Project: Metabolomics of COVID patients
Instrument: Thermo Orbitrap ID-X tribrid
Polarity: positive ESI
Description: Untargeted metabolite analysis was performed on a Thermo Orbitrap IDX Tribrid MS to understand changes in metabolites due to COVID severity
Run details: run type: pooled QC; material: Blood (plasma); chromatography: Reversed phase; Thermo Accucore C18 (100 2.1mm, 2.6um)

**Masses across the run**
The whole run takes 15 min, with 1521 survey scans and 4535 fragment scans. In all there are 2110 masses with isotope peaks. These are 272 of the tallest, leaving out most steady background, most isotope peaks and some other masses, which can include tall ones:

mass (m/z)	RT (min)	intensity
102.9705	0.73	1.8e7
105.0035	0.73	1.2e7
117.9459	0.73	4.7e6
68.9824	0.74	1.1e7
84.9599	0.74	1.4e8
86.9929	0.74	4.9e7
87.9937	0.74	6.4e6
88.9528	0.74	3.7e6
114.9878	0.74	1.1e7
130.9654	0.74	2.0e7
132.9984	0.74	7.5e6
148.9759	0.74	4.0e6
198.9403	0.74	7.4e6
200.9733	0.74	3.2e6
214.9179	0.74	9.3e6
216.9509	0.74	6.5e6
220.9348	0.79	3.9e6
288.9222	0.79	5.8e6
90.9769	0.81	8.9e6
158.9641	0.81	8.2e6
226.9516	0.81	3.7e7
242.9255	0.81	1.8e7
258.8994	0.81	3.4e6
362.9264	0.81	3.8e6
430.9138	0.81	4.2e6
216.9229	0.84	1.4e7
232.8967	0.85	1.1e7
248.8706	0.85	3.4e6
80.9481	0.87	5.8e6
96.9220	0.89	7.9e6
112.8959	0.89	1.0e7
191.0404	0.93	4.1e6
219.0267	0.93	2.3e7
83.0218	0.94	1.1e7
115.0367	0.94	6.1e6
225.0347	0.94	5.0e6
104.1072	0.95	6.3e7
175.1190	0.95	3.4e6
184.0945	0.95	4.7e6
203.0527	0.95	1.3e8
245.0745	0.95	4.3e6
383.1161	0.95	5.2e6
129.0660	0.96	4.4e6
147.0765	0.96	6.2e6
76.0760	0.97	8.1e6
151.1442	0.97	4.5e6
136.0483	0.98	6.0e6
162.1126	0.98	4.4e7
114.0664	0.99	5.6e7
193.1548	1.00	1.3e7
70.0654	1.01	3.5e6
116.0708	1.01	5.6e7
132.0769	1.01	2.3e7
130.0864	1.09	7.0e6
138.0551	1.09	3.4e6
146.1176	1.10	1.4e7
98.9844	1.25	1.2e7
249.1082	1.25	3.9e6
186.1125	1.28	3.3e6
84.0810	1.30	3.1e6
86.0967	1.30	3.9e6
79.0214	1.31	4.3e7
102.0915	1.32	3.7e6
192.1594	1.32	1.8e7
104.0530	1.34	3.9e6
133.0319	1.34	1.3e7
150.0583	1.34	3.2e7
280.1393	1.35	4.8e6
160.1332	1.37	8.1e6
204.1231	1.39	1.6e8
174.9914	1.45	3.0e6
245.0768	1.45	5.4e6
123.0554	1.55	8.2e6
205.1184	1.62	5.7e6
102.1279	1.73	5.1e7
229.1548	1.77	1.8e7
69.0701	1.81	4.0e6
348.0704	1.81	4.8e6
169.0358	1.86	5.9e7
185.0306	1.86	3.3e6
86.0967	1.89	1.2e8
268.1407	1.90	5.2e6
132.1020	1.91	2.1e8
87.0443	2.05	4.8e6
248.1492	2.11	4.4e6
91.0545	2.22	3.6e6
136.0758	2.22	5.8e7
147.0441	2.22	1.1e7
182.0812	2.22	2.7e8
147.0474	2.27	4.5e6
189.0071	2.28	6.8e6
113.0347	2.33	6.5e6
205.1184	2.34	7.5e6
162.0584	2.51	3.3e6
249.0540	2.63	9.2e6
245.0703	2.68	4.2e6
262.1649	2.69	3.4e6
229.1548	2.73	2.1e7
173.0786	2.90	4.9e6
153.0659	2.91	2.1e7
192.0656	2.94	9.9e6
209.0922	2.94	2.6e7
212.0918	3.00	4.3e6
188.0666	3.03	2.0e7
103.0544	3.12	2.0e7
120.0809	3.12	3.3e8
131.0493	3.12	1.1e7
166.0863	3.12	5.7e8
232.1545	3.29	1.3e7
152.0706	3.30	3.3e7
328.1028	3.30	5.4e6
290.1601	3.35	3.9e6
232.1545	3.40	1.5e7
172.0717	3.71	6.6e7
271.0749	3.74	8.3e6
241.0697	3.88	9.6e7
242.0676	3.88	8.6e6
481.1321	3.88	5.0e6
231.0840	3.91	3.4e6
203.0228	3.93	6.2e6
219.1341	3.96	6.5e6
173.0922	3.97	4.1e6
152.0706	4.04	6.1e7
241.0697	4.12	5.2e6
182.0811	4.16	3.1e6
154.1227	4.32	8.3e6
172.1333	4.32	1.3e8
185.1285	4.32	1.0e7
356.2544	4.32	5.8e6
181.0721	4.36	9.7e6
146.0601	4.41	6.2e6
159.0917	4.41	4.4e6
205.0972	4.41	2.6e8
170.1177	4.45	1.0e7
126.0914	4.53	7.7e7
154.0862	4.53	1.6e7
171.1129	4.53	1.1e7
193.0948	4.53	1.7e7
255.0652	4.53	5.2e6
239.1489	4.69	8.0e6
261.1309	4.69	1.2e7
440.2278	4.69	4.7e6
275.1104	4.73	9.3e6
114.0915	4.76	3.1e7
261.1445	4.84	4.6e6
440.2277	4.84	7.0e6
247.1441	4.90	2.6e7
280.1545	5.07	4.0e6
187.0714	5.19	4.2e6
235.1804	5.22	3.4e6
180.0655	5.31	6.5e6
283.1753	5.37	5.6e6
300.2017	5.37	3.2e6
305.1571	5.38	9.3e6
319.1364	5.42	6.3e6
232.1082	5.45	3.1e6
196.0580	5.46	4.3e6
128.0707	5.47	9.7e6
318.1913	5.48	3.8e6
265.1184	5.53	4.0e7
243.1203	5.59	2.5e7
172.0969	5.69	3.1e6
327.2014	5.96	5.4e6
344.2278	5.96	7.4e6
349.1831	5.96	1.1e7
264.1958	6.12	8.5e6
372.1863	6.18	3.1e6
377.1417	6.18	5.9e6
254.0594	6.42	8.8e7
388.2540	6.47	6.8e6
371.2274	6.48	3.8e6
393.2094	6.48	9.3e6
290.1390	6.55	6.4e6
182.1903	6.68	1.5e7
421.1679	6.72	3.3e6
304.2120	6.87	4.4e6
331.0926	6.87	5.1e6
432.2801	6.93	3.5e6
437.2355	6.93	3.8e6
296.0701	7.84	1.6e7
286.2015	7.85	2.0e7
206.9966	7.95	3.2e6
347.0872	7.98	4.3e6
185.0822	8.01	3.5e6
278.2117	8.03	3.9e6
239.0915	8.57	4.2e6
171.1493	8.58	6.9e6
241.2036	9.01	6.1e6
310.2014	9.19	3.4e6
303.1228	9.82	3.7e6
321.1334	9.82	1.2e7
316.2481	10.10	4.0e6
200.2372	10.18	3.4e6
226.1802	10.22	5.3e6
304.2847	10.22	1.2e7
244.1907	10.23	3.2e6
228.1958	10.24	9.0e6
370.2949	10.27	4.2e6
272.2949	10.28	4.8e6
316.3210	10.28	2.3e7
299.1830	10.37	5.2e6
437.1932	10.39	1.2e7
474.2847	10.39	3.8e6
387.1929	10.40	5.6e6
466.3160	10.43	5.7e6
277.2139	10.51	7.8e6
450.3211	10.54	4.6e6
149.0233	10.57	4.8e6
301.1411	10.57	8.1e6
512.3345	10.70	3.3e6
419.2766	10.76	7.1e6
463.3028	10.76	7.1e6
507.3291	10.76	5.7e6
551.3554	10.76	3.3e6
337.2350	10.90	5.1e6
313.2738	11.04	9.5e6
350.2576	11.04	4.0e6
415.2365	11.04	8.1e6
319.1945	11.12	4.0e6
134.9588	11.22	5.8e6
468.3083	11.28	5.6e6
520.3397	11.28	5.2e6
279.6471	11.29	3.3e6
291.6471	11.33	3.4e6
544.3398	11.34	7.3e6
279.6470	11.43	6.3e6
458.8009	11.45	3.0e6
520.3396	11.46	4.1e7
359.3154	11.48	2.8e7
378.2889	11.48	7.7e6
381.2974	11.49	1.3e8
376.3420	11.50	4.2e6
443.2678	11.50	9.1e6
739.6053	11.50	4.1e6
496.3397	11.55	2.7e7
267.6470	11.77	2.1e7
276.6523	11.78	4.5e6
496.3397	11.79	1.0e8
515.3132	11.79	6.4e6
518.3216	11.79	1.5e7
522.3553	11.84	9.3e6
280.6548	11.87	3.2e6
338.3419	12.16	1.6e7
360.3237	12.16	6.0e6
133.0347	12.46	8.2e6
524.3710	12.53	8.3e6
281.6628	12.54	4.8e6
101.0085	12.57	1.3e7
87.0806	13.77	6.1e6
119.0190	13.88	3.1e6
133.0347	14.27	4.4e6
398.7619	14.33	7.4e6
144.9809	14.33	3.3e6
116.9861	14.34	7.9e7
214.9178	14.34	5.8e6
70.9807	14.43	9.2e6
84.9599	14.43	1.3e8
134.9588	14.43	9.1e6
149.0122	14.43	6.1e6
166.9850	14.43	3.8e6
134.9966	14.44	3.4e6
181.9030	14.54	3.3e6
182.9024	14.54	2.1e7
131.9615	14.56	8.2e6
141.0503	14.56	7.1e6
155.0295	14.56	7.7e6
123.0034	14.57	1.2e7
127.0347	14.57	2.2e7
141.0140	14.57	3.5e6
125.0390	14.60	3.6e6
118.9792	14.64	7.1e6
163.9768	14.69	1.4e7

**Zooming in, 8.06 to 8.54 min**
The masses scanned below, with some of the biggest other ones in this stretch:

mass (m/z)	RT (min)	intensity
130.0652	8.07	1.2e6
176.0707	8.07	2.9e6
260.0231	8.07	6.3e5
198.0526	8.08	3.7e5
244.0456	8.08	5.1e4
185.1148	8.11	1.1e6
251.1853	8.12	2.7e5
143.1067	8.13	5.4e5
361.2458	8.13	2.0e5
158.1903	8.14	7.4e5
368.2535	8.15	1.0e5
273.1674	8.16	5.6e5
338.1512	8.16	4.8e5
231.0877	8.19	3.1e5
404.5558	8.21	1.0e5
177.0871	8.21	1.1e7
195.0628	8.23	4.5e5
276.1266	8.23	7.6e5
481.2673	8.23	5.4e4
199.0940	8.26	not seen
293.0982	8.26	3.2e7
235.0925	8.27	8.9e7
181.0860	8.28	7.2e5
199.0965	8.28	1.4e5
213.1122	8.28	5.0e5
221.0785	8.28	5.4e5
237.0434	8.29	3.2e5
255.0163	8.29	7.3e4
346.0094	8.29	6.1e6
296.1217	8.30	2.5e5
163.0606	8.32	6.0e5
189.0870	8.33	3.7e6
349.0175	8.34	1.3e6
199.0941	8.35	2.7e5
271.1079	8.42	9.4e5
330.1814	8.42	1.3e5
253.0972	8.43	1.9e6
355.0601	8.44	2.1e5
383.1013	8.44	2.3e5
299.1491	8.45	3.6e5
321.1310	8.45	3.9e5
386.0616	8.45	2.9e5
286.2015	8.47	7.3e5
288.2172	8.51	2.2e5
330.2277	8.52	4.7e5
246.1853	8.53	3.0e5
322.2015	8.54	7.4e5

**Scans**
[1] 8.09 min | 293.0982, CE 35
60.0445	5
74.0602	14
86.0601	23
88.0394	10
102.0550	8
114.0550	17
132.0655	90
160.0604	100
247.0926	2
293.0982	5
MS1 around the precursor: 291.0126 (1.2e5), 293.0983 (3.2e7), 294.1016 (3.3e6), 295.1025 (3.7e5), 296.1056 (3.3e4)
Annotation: EDTA, C10H16N2O8, [M+H]+, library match (level 2). SMILES O=C(O)CN(CCN(CC(=O)O)CC(=O)O)CC(=O)O.
Fragment ions: 60.0445: C2H6NO+; 74.0602: C3H8NO+; 86.0601: C4H8NO+; 88.0394: C3H6NO2+; 102.0550: C4H8NO2+; 114.0550: C5H8NO2+; 132.0655: C5H10NO3+; 160.0604: C6H10NO4+ from *CCN(CC(=O)O)CC(=O)O; 247.0926: C9H15N2O6+ (loss of CH2O2); 293.0982: precursor

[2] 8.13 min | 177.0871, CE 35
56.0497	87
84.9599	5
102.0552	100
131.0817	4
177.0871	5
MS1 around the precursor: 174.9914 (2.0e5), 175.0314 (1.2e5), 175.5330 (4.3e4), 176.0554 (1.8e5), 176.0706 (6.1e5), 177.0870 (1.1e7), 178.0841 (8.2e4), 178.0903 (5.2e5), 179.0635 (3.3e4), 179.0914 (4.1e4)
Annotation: Ion C6H13N2O4+, likely [M+H]+ of C6H12N2O4; structure open. Likely class: Carboxylic acids and derivatives.
Candidates for C6H12N2O4 [M+H]+, with the chance of each: Ethylenediaminediacetic acid, O=C(O)CNCCNCC(=O)O, p=41%; 2-[2-aminoethyl(carboxymethyl)amino]acetic acid, NCCN(CC(=O)O)CC(=O)O, p=11%; something else, p=48%
Fragment ions: 56.0497: C3H6N+; 102.0552: C4H8NO2+ (loss of C2H5NO2); 131.0817: C5H11N2O2+ (loss of CH2O2); 177.0871: precursor

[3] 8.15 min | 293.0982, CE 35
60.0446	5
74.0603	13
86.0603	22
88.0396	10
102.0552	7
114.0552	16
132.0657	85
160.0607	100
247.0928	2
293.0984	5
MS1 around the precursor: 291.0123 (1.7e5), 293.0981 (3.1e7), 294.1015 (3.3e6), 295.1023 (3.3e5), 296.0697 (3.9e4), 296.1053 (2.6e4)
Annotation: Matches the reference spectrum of EDTA. Formula C10H16N2O8, ion [M+H]+, structure C(C(=O)O)N(CCN(CC(=O)O)CC(=O)O)CC(=O)O.
Fragment ions: 60.0446: C2H6NO+; 74.0603: C3H8NO+; 86.0603: C4H8NO+; 88.0396: C3H6NO2+; 102.0552: C4H8NO2+; 114.0552: C5H8NO2+; 132.0657: C5H10NO3+; 160.0607: C6H10NO4+ from *CCN(CC(=O)O)CC(=O)O; 247.0928: C9H15N2O6+ (loss of CH2O2); 293.0984: precursor

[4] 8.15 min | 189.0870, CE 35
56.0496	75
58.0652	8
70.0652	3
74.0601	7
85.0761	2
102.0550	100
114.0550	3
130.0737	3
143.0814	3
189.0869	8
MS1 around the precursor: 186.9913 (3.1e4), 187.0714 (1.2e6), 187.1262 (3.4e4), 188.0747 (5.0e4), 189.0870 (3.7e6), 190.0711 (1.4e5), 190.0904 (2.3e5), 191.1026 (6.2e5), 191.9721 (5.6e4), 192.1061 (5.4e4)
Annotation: Ion formula C7H13N2O4+; adduct and structure open. Likely class: Carboxylic acids and derivatives. May be an in-source fragment.
Fragment ions: 56.0496: C3H6N+; 58.0652: C3H8N+; 74.0601: C3H8NO+; 102.0550: C4H8NO2+ (loss of C3H5NO2); 189.0869: precursor

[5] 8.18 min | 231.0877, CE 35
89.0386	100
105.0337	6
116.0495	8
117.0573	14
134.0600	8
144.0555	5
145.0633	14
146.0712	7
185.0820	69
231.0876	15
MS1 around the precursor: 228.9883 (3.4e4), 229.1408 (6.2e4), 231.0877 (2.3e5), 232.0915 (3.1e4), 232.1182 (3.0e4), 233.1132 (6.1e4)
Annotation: Tentatively Hydralazine pyruvate hydrazone, CC(=NNc1nncc2ccccc12)C(=O)O or a related isomer (C11H10N4O2, [M+H]+).
Candidates for C11H10N4O2 [M+H]+, with the chance of each: Hydralazine pyruvate hydrazone, CC(=NNc1nncc2ccccc12)C(=O)O, p=35%; something else, p=65%
Fragment ions: 89.0386: C7H5+; 105.0337: C7H5O+; 116.0495: C8H6N+; 117.0573: C8H7N+•; 134.0600: C8H8NO+ (loss of C3H3N3O); 144.0555: C8H6N3+ (loss of C3H5NO2); 145.0633: C8H7N3+•; 146.0712: C8H8N3+ (loss of C3H3NO2); 185.0820: C10H9N4+ (loss of CH2O2); 231.0876: precursor

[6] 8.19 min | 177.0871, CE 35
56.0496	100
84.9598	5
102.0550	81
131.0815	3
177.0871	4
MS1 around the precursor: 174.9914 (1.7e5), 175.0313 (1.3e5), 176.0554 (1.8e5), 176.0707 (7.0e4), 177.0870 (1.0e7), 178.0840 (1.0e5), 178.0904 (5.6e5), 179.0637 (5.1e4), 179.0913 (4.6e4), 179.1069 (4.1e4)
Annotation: Ion C6H13N2O4+, likely [M+H]+ of C6H12N2O4; structure open.
Candidates for C6H12N2O4 [M+H]+, with the chance of each: Ethylenediaminediacetic acid, O=C(O)CNCCNCC(=O)O, p=41%; 2-amino-3-(carboxymethylamino)butanoic acid, CC(NCC(=O)O)C(N)C(=O)O, p=5%; 2-amino-4-(carboxymethylamino)butanoic acid, NC(CCNCC(=O)O)C(=O)O (in silico), p=3%; something else, p=51%
Fragment ions: 56.0496: C3H6N+; 102.0550: C4H8NO2+ (loss of C2H5NO2); 177.0871: precursor

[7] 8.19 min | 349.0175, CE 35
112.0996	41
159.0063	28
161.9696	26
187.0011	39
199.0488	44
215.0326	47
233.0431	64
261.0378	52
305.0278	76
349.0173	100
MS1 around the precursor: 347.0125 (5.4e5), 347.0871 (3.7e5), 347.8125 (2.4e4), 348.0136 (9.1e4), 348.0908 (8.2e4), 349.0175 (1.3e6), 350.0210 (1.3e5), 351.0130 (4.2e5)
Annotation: Neutral losses: CO2 to 305.0278.

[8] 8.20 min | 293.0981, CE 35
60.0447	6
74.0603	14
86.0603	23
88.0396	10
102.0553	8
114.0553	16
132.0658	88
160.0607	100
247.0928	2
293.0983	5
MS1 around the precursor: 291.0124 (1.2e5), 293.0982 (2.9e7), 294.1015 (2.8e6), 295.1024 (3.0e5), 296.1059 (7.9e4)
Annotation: EDTA, C10H16N2O8, [M+H]+, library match (level 2). SMILES O=C(O)CN(CCN(CC(=O)O)CC(=O)O)CC(=O)O.
Fragment ions: 60.0447: C2H6NO+; 74.0603: C3H8NO+; 86.0603: C4H8NO+; 88.0396: C3H6NO2+; 102.0553: C4H8NO2+; 114.0553: C5H8NO2+; 132.0658: C5H10NO3+; 160.0607: C6H10NO4+ from *CCN(CC(=O)O)CC(=O)O; 247.0928: C9H15N2O6+ (loss of CH2O2); 293.0983: precursor

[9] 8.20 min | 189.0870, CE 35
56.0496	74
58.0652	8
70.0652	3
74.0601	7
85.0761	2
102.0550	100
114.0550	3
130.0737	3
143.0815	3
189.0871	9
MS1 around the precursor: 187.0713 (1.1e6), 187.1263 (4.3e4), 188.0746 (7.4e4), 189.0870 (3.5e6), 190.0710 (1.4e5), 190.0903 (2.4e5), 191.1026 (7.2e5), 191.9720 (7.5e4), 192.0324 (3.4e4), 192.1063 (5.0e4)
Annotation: Ion formula C7H13N2O4+; adduct and structure open. Likely class: Carboxylic acids and derivatives. May be an in-source fragment.
Fragment ions: 56.0496: C3H6N+; 58.0652: C3H8N+; 74.0601: C3H8NO+; 102.0550: C4H8NO2+ (loss of C3H5NO2); 189.0871: precursor

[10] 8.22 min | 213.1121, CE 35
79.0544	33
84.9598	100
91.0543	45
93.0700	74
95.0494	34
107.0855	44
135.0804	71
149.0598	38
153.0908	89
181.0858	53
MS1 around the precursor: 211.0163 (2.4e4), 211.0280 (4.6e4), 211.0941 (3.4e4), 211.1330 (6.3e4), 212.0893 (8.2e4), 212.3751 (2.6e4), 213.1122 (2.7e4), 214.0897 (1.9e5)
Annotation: Ion formula C11H17O4+; adduct and structure open.
Fragment ions: 79.0544: C6H7+; 91.0543: C7H7+; 93.0700: C7H9+; 95.0494: C6H7O+; 107.0855: C8H11+; 135.0804: C9H11O+ (loss of C2H6O3); 149.0598: C9H9O2+; 153.0908: C9H13O2+ (loss of C2H4O2); 181.0858: C10H13O3+ (loss of CH4O)

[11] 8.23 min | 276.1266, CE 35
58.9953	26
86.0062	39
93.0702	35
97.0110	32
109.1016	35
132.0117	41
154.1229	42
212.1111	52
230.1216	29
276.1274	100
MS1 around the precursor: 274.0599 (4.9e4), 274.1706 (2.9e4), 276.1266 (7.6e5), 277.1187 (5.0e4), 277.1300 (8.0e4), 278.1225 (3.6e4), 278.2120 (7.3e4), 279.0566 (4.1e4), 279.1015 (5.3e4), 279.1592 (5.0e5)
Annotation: [M+H]+ of C12H21NO4S; best candidate, uncertain: 2-(7-carboxyheptyl)-1,3-thiazolidine-4-carboxylic acid, O=C(O)CCCCCCCC1NC(C(=O)O)CS1.
Candidates for C12H21NO4S [M+H]+, with the chance of each: 2-(7-carboxyheptyl)-1,3-thiazolidine-4-carboxylic acid, O=C(O)CCCCCCCC1NC(C(=O)O)CS1, p=68%; something else, p=32%
Fragment ions: 58.9953: C2H3S+; 86.0062: C3H4NS+; 93.0702: C7H9+; 97.0110: C5H5S+; 109.1016: C8H13+; 132.0117: C4H6NO2S+; 154.1229: C9H16NO+; 212.1111: C11H18NOS+ (loss of CH2O2 + H2O); 230.1216: C11H20NO2S+ (loss of CH2O2); 276.1274: precursor

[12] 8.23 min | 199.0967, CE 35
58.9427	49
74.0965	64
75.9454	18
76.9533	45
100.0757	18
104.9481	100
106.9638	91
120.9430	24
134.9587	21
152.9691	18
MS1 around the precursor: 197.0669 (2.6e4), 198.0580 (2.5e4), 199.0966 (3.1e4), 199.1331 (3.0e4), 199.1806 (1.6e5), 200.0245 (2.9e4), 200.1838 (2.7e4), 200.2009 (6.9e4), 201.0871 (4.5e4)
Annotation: Ion formula probably C10H15O4+. Some main peaks are unassigned, so the spectrum may be mixed. The spectrum may be mixed.

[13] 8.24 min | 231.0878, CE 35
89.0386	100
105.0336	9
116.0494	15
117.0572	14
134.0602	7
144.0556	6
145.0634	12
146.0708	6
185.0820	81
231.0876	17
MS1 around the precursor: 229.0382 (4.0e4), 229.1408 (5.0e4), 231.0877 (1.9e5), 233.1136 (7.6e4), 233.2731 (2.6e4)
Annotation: Tentatively Hydralazine pyruvate hydrazone, CC(=NNc1nncc2ccccc12)C(=O)O or a related isomer (C11H10N4O2, [M+H]+).
Candidates for C11H10N4O2 [M+H]+, with the chance of each: Hydralazine pyruvate hydrazone, CC(=NNc1nncc2ccccc12)C(=O)O, p=35%; something else, p=65%
Fragment ions: 89.0386: C7H5+; 105.0336: C7H5O+; 116.0494: C8H6N+; 117.0572: C8H7N+•; 134.0602: C8H8NO+ (loss of C3H3N3O); 144.0556: C8H6N3+ (loss of C3H5NO2); 145.0634: C8H7N3+•; 146.0708: C8H8N3+ (loss of C3H3NO2); 185.0820: C10H9N4+ (loss of CH2O2); 231.0876: precursor

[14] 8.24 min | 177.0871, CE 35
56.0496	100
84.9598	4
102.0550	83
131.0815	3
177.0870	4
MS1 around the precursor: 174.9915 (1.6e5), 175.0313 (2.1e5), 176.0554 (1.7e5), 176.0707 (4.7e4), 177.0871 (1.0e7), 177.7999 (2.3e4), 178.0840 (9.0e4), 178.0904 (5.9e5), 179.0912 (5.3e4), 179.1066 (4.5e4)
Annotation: Ion C6H13N2O4+, likely [M+H]+ of C6H12N2O4; structure open.
Candidates for C6H12N2O4 [M+H]+, with the chance of each: Ethylenediaminediacetic acid, O=C(O)CNCCNCC(=O)O, p=41%; 2-[2-aminoethyl(carboxymethyl)amino]acetic acid, NCCN(CC(=O)O)CC(=O)O, p=11%; something else, p=48%
Fragment ions: 56.0496: C3H6N+; 102.0550: C4H8NO2+ (loss of C2H5NO2); 177.0870: precursor

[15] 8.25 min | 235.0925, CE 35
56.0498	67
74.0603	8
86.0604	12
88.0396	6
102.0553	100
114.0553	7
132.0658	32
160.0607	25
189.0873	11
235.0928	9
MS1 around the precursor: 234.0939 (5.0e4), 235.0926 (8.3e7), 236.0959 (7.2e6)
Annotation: [M+H]+ of C8H14N2O6, probably Ethylenediaminetriacetic acid, O=C(O)CNCCN(CC(=O)O)CC(=O)O.
Candidates for C8H14N2O6 [M+H]+, with the chance of each: Ethylenediaminetriacetic acid, O=C(O)CNCCN(CC(=O)O)CC(=O)O, p=71%; something else, p=29%
Fragment ions: 56.0498: C3H6N+; 74.0603: C3H8NO+; 86.0604: C4H8NO+; 88.0396: C3H6NO2+; 102.0553: C4H8NO2+ from *CCNCC(=O)O; 114.0553: C5H8NO2+; 132.0658: C5H10NO3+; 160.0607: C6H10NO4+ from *CCN(CC(=O)O)CC(=O)O; 189.0873: C7H13N2O4+ (loss of CH2O2); 235.0928: precursor

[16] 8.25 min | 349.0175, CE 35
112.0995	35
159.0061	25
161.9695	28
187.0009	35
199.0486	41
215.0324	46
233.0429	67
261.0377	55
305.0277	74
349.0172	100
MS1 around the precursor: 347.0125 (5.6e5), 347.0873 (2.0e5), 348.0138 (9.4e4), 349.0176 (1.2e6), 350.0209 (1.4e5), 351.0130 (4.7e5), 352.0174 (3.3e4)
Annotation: Neutral losses: CO2 to 305.0277.

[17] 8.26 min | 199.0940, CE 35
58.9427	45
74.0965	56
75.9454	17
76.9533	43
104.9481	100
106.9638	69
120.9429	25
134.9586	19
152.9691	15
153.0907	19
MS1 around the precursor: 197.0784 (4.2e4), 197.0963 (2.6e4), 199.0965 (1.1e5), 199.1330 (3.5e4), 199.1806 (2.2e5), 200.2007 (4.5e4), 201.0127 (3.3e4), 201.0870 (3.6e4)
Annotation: No confident match or formula. The spectrum may be mixed.

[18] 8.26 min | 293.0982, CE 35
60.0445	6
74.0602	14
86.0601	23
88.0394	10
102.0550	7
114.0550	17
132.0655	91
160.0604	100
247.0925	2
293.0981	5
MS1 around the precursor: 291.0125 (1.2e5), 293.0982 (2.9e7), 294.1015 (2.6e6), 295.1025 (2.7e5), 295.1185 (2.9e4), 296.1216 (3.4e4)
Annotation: Neutral formula C10H16N2O8 ([M+H]+); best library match EDTA, SMILES O=C(O)CN(CCN(CC(=O)O)CC(=O)O)CC(=O)O.
Fragment ions: 60.0445: C2H6NO+; 74.0602: C3H8NO+; 86.0601: C4H8NO+; 88.0394: C3H6NO2+; 102.0550: C4H8NO2+; 114.0550: C5H8NO2+; 132.0655: C5H10NO3+; 160.0604: C6H10NO4+ from *CCN(CC(=O)O)CC(=O)O; 247.0925: C9H15N2O6+ (loss of CH2O2); 293.0981: precursor

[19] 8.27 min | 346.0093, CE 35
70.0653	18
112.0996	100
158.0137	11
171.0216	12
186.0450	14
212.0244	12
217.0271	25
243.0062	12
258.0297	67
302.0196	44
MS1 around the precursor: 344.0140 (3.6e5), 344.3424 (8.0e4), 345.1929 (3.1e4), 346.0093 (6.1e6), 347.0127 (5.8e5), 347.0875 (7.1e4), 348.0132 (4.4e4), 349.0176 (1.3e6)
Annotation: Neutral losses: CO2 to 302.0196. By mass alone: 70.0653 C4H8N+. Often a marker: 70.0653 (proline immonium); isomers are possible.

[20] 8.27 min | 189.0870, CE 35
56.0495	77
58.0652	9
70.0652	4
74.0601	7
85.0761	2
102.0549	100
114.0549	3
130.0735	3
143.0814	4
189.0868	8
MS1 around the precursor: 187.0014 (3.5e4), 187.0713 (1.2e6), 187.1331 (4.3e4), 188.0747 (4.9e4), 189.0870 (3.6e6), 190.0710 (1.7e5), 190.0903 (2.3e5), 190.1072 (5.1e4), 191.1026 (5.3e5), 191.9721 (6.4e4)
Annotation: Ion formula C7H13N2O4+; adduct and structure open. May be an in-source fragment.
Fragment ions: 56.0495: C3H6N+; 58.0652: C3H8N+; 74.0601: C3H8NO+; 102.0549: C4H8NO2+ (loss of C3H5NO2); 189.0868: precursor

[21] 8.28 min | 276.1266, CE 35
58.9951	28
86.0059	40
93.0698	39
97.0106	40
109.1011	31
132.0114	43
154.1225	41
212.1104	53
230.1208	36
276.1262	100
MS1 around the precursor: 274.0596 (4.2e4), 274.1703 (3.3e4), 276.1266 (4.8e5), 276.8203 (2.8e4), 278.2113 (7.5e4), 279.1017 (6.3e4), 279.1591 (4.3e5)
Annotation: [M+H]+ of C12H21NO4S; best candidate, uncertain: 2-(7-carboxyheptyl)-1,3-thiazolidine-4-carboxylic acid, O=C(O)CCCCCCCC1NC(C(=O)O)CS1. Likely class: Carboxylic acids and derivatives.
Candidates for C12H21NO4S [M+H]+, with the chance of each: 2-(7-carboxyheptyl)-1,3-thiazolidine-4-carboxylic acid, O=C(O)CCCCCCCC1NC(C(=O)O)CS1, p=67%; something else, p=33%
Fragment ions: 58.9951: C2H3S+; 86.0059: C3H4NS+; 93.0698: C7H9+; 97.0106: C5H5S+; 109.1011: C8H13+; 132.0114: C4H6NO2S+; 154.1225: C9H16NO+; 212.1104: C11H18NOS+ (loss of CH2O2 + H2O); 230.1208: C11H20NO2S+ (loss of CH2O2); 276.1262: precursor

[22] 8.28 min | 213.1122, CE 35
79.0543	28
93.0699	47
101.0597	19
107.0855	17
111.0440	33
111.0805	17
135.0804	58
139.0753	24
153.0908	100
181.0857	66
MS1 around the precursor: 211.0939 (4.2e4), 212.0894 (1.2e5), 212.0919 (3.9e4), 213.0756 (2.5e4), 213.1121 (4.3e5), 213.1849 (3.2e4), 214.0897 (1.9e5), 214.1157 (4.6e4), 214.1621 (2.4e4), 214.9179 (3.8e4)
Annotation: Ion formula C11H17O4+; adduct and structure open.
Fragment ions: 79.0543: C6H7+; 93.0699: C7H9+; 101.0597: C5H9O2+; 107.0855: C8H11+; 111.0440: C6H7O2+; 111.0805: C7H11O+; 135.0804: C9H11O+ (loss of C2H6O3); 139.0753: C8H11O2+ (loss of C3H6O2); 153.0908: C9H13O2+ (loss of C2H4O2); 181.0857: C10H13O3+ (loss of CH4O)

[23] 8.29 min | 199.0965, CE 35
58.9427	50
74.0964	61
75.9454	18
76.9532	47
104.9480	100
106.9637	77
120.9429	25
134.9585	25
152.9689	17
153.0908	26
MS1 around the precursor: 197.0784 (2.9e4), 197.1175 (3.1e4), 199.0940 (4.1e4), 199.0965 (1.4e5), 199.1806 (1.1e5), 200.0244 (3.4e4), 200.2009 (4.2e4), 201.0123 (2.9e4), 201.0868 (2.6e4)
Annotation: Ion formula probably C10H15O4+. Some main peaks are unassigned, so the spectrum may be mixed. The spectrum may be mixed.

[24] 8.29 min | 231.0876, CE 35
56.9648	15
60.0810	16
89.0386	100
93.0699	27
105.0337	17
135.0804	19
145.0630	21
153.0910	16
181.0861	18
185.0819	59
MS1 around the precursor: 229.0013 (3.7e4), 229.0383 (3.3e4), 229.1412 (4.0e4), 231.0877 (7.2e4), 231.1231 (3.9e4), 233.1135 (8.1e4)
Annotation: [M+H]+ of C11H10N4O2; best candidate, uncertain: Hydralazine pyruvate hydrazone, CC(=NNc1nncc2ccccc12)C(=O)O.
Candidates for C11H10N4O2 [M+H]+, with the chance of each: Hydralazine pyruvate hydrazone, CC(=NNc1nncc2ccccc12)C(=O)O, p=57%; something else, p=43%
Fragment ions: 89.0386: C7H5+; 93.0699: C7H9+; 105.0337: C7H5O+; 135.0804: C9H11O+ (loss of C2N4O); 145.0630: C8H7N3+•; 185.0819: C10H9N4+ (loss of CH2O2)

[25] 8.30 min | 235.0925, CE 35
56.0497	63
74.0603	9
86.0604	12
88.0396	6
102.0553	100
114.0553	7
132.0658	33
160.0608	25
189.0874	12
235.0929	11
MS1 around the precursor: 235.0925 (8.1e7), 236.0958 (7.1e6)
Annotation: [M+H]+ of C8H14N2O6, probably Ethylenediaminetriacetic acid, O=C(O)CNCCN(CC(=O)O)CC(=O)O.
Candidates for C8H14N2O6 [M+H]+, with the chance of each: Ethylenediaminetriacetic acid, O=C(O)CNCCN(CC(=O)O)CC(=O)O, p=71%; something else, p=29%
Fragment ions: 56.0497: C3H6N+; 74.0603: C3H8NO+; 86.0604: C4H8NO+; 88.0396: C3H6NO2+; 102.0553: C4H8NO2+ from *CCNCC(=O)O; 114.0553: C5H8NO2+; 132.0658: C5H10NO3+; 160.0608: C6H10NO4+ from *CCN(CC(=O)O)CC(=O)O; 189.0874: C7H13N2O4+ (loss of CH2O2); 235.0929: precursor

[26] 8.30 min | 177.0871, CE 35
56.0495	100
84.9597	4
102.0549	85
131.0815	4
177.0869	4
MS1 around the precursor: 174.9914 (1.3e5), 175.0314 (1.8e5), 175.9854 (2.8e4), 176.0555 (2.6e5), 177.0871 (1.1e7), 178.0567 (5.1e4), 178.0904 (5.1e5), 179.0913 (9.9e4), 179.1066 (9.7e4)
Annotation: Ion C6H13N2O4+, likely [M+H]+ of C6H12N2O4; structure open.
Candidates for C6H12N2O4 [M+H]+, with the chance of each: Ethylenediaminediacetic acid, O=C(O)CNCCNCC(=O)O, p=41%; 2-amino-3-(carboxymethylamino)butanoic acid, CC(NCC(=O)O)C(N)C(=O)O, p=5%; 2-amino-4-(carboxymethylamino)butanoic acid, NC(CCNCC(=O)O)C(=O)O (in silico), p=3%; something else, p=51%
Fragment ions: 56.0495: C3H6N+; 102.0549: C4H8NO2+ (loss of C2H5NO2); 177.0869: precursor

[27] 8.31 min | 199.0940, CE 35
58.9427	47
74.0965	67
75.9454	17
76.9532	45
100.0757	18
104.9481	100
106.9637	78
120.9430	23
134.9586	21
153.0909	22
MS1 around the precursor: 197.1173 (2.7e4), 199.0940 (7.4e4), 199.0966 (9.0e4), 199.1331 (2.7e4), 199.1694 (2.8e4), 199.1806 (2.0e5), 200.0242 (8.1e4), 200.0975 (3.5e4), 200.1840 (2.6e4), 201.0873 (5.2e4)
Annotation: No annotation. The spectrum may be mixed.

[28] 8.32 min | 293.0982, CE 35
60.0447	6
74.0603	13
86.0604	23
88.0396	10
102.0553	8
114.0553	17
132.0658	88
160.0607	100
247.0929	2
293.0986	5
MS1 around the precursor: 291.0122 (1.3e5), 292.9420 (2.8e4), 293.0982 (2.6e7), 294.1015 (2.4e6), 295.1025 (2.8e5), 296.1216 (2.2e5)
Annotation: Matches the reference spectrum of EDTA. Formula C10H16N2O8, ion [M+H]+, structure O=C(O)CN(CCN(CC(=O)O)CC(=O)O)CC(=O)O.
Fragment ions: 60.0447: C2H6NO+; 74.0603: C3H8NO+; 86.0604: C4H8NO+; 88.0396: C3H6NO2+; 102.0553: C4H8NO2+; 114.0553: C5H8NO2+; 132.0658: C5H10NO3+; 160.0607: C6H10NO4+ from *CCN(CC(=O)O)CC(=O)O; 247.0929: C9H15N2O6+ (loss of CH2O2); 293.0986: precursor

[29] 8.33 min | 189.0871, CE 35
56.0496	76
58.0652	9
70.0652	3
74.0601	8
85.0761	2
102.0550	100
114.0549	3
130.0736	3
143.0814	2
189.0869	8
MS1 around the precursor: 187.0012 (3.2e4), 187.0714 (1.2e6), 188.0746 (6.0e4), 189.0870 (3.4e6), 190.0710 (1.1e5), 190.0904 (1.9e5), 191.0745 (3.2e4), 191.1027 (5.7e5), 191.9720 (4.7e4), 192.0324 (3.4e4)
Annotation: Ion formula C7H13N2O4+; adduct and structure open. Likely class: Carboxylic acids and derivatives. May be an in-source fragment.
Fragment ions: 56.0496: C3H6N+; 58.0652: C3H8N+; 74.0601: C3H8NO+; 102.0550: C4H8NO2+ (loss of C3H5NO2); 189.0869: precursor

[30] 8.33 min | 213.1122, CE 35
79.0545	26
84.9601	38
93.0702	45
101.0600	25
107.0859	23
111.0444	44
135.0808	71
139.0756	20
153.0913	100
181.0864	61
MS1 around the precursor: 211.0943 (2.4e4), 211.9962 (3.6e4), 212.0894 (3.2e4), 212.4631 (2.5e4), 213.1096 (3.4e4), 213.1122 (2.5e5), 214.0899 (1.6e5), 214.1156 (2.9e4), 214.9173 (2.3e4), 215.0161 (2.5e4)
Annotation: Ion formula C11H17O4+; adduct and structure open.
Fragment ions: 79.0545: C6H7+; 93.0702: C7H9+; 101.0600: C5H9O2+; 107.0859: C8H11+; 111.0444: C6H7O2+; 135.0808: C9H11O+ (loss of C2H6O3); 139.0756: C8H11O2+ (loss of C3H6O2); 153.0913: C9H13O2+ (loss of C2H4O2); 181.0864: C10H13O3+ (loss of CH4O)

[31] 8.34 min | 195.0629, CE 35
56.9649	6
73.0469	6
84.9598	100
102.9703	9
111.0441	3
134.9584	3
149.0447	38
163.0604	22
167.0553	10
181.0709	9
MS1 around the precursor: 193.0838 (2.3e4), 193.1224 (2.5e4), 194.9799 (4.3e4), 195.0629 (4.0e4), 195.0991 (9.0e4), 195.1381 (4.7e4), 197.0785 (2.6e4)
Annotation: By mass alone: 149.0447 C5H9O5+. The spectrum may be mixed.

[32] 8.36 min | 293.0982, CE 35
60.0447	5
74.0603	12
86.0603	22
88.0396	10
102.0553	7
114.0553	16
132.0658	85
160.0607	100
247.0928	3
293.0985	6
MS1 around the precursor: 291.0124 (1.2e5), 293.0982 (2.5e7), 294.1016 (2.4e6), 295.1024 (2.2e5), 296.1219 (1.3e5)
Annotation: Putatively EDTA (C10H16N2O8, [M+H]+): O=C(O)CN(CCN(CC(=O)O)CC(=O)O)CC(=O)O.
Fragment ions: 60.0447: C2H6NO+; 74.0603: C3H8NO+; 86.0603: C4H8NO+; 88.0396: C3H6NO2+; 102.0553: C4H8NO2+; 114.0553: C5H8NO2+; 132.0658: C5H10NO3+; 160.0607: C6H10NO4+ from *CCN(CC(=O)O)CC(=O)O; 247.0928: C9H15N2O6+ (loss of CH2O2); 293.0985: precursor

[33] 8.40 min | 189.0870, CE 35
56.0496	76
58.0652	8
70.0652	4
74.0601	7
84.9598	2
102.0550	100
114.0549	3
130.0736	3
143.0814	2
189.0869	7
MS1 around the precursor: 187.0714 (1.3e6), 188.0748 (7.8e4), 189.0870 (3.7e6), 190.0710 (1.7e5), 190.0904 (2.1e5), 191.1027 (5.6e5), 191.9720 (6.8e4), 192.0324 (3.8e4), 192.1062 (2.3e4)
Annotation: Ion formula C7H13N2O4+; adduct and structure open. Likely class: Carboxylic acids and derivatives. May be an in-source fragment.
Fragment ions: 56.0496: C3H6N+; 58.0652: C3H8N+; 74.0601: C3H8NO+; 102.0550: C4H8NO2+ (loss of C3H5NO2); 189.0869: precursor

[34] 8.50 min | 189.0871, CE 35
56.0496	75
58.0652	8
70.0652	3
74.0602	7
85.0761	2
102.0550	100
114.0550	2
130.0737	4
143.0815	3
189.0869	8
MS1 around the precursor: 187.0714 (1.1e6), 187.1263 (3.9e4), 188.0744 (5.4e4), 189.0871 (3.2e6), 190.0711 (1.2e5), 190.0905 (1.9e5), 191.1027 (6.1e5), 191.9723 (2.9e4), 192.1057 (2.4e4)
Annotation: Ion formula C7H13N2O4+; adduct and structure open.
Fragment ions: 56.0496: C3H6N+; 58.0652: C3H8N+; 74.0602: C3H8NO+; 102.0550: C4H8NO2+ (loss of C3H5NO2); 189.0869: precursor

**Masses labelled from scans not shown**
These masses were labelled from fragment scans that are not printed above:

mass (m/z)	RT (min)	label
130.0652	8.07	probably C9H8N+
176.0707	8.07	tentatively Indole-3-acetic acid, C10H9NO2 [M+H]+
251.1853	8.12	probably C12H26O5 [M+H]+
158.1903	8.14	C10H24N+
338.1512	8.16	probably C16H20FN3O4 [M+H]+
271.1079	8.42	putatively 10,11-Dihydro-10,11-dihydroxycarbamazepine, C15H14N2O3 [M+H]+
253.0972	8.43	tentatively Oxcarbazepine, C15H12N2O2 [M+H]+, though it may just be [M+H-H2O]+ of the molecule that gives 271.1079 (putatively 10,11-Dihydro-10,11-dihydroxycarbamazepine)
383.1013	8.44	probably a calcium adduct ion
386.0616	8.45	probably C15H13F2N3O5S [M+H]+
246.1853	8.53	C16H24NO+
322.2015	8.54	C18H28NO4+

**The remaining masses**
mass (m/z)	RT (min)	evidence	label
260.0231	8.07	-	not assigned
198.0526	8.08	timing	probably [M+Na]+ of the molecule that gives 176.0707 (tentatively Indole-3-acetic acid)
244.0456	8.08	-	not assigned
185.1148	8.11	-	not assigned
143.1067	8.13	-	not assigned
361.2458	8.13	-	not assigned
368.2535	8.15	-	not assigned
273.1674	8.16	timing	probably [M+Na]+ of the molecule that gives 251.1853 (C12H26O5)
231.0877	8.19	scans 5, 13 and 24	tentatively Hydralazine pyruvate hydrazone or an isomer, C11H10N4O2 [M+H]+
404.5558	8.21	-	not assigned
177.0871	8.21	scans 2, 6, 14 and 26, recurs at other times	probably C6H12N2O4 [M+H]+ (perhaps background, or a peak's tail)
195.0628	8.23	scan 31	not assigned
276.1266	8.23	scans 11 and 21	tentatively 2-(7-carboxyheptyl)-1,3-thiazolidine-4-carboxylic acid, C12H21NO4S [M+H]+
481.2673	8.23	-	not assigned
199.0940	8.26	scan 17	not assigned
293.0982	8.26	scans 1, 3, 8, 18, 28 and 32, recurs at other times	putatively EDTA, C10H16N2O8 [M+H]+, usually a lab contaminant (perhaps background, or a peak's tail)
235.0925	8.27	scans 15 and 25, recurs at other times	likely Ethylenediaminetriacetic acid, C8H14N2O6 [M+H]+ (perhaps background, or a peak's tail)
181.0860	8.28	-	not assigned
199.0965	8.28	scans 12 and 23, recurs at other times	tentatively C10H15O4+ (the spectrum may be mixed) (perhaps background, or a peak's tail)
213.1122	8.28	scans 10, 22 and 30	C11H17O4+
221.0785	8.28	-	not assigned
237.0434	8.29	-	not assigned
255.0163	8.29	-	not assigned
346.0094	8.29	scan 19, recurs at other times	not assigned (perhaps background, or a peak's tail)
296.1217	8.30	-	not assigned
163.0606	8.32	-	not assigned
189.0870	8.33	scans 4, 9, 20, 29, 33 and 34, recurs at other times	C7H13N2O4+ (perhaps background, or a peak's tail)
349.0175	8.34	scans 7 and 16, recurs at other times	not assigned (perhaps background, or a peak's tail)
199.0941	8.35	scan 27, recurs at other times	not assigned (perhaps background, or a peak's tail)
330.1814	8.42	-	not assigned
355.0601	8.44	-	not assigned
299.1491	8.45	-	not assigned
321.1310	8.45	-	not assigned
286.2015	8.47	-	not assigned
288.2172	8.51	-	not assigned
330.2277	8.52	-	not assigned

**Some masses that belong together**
- At 8.07 min, 2 masses probably come from one molecule, tentatively Indole-3-acetic acid (C10H9NO2): 176.0707 [M+H]+ and 198.0526 [M+Na]+.
- At 8.12 min, 2 masses probably come from one molecule, C12H26O5: 251.1853 [M+H]+ and 273.1674 [M+Na]+.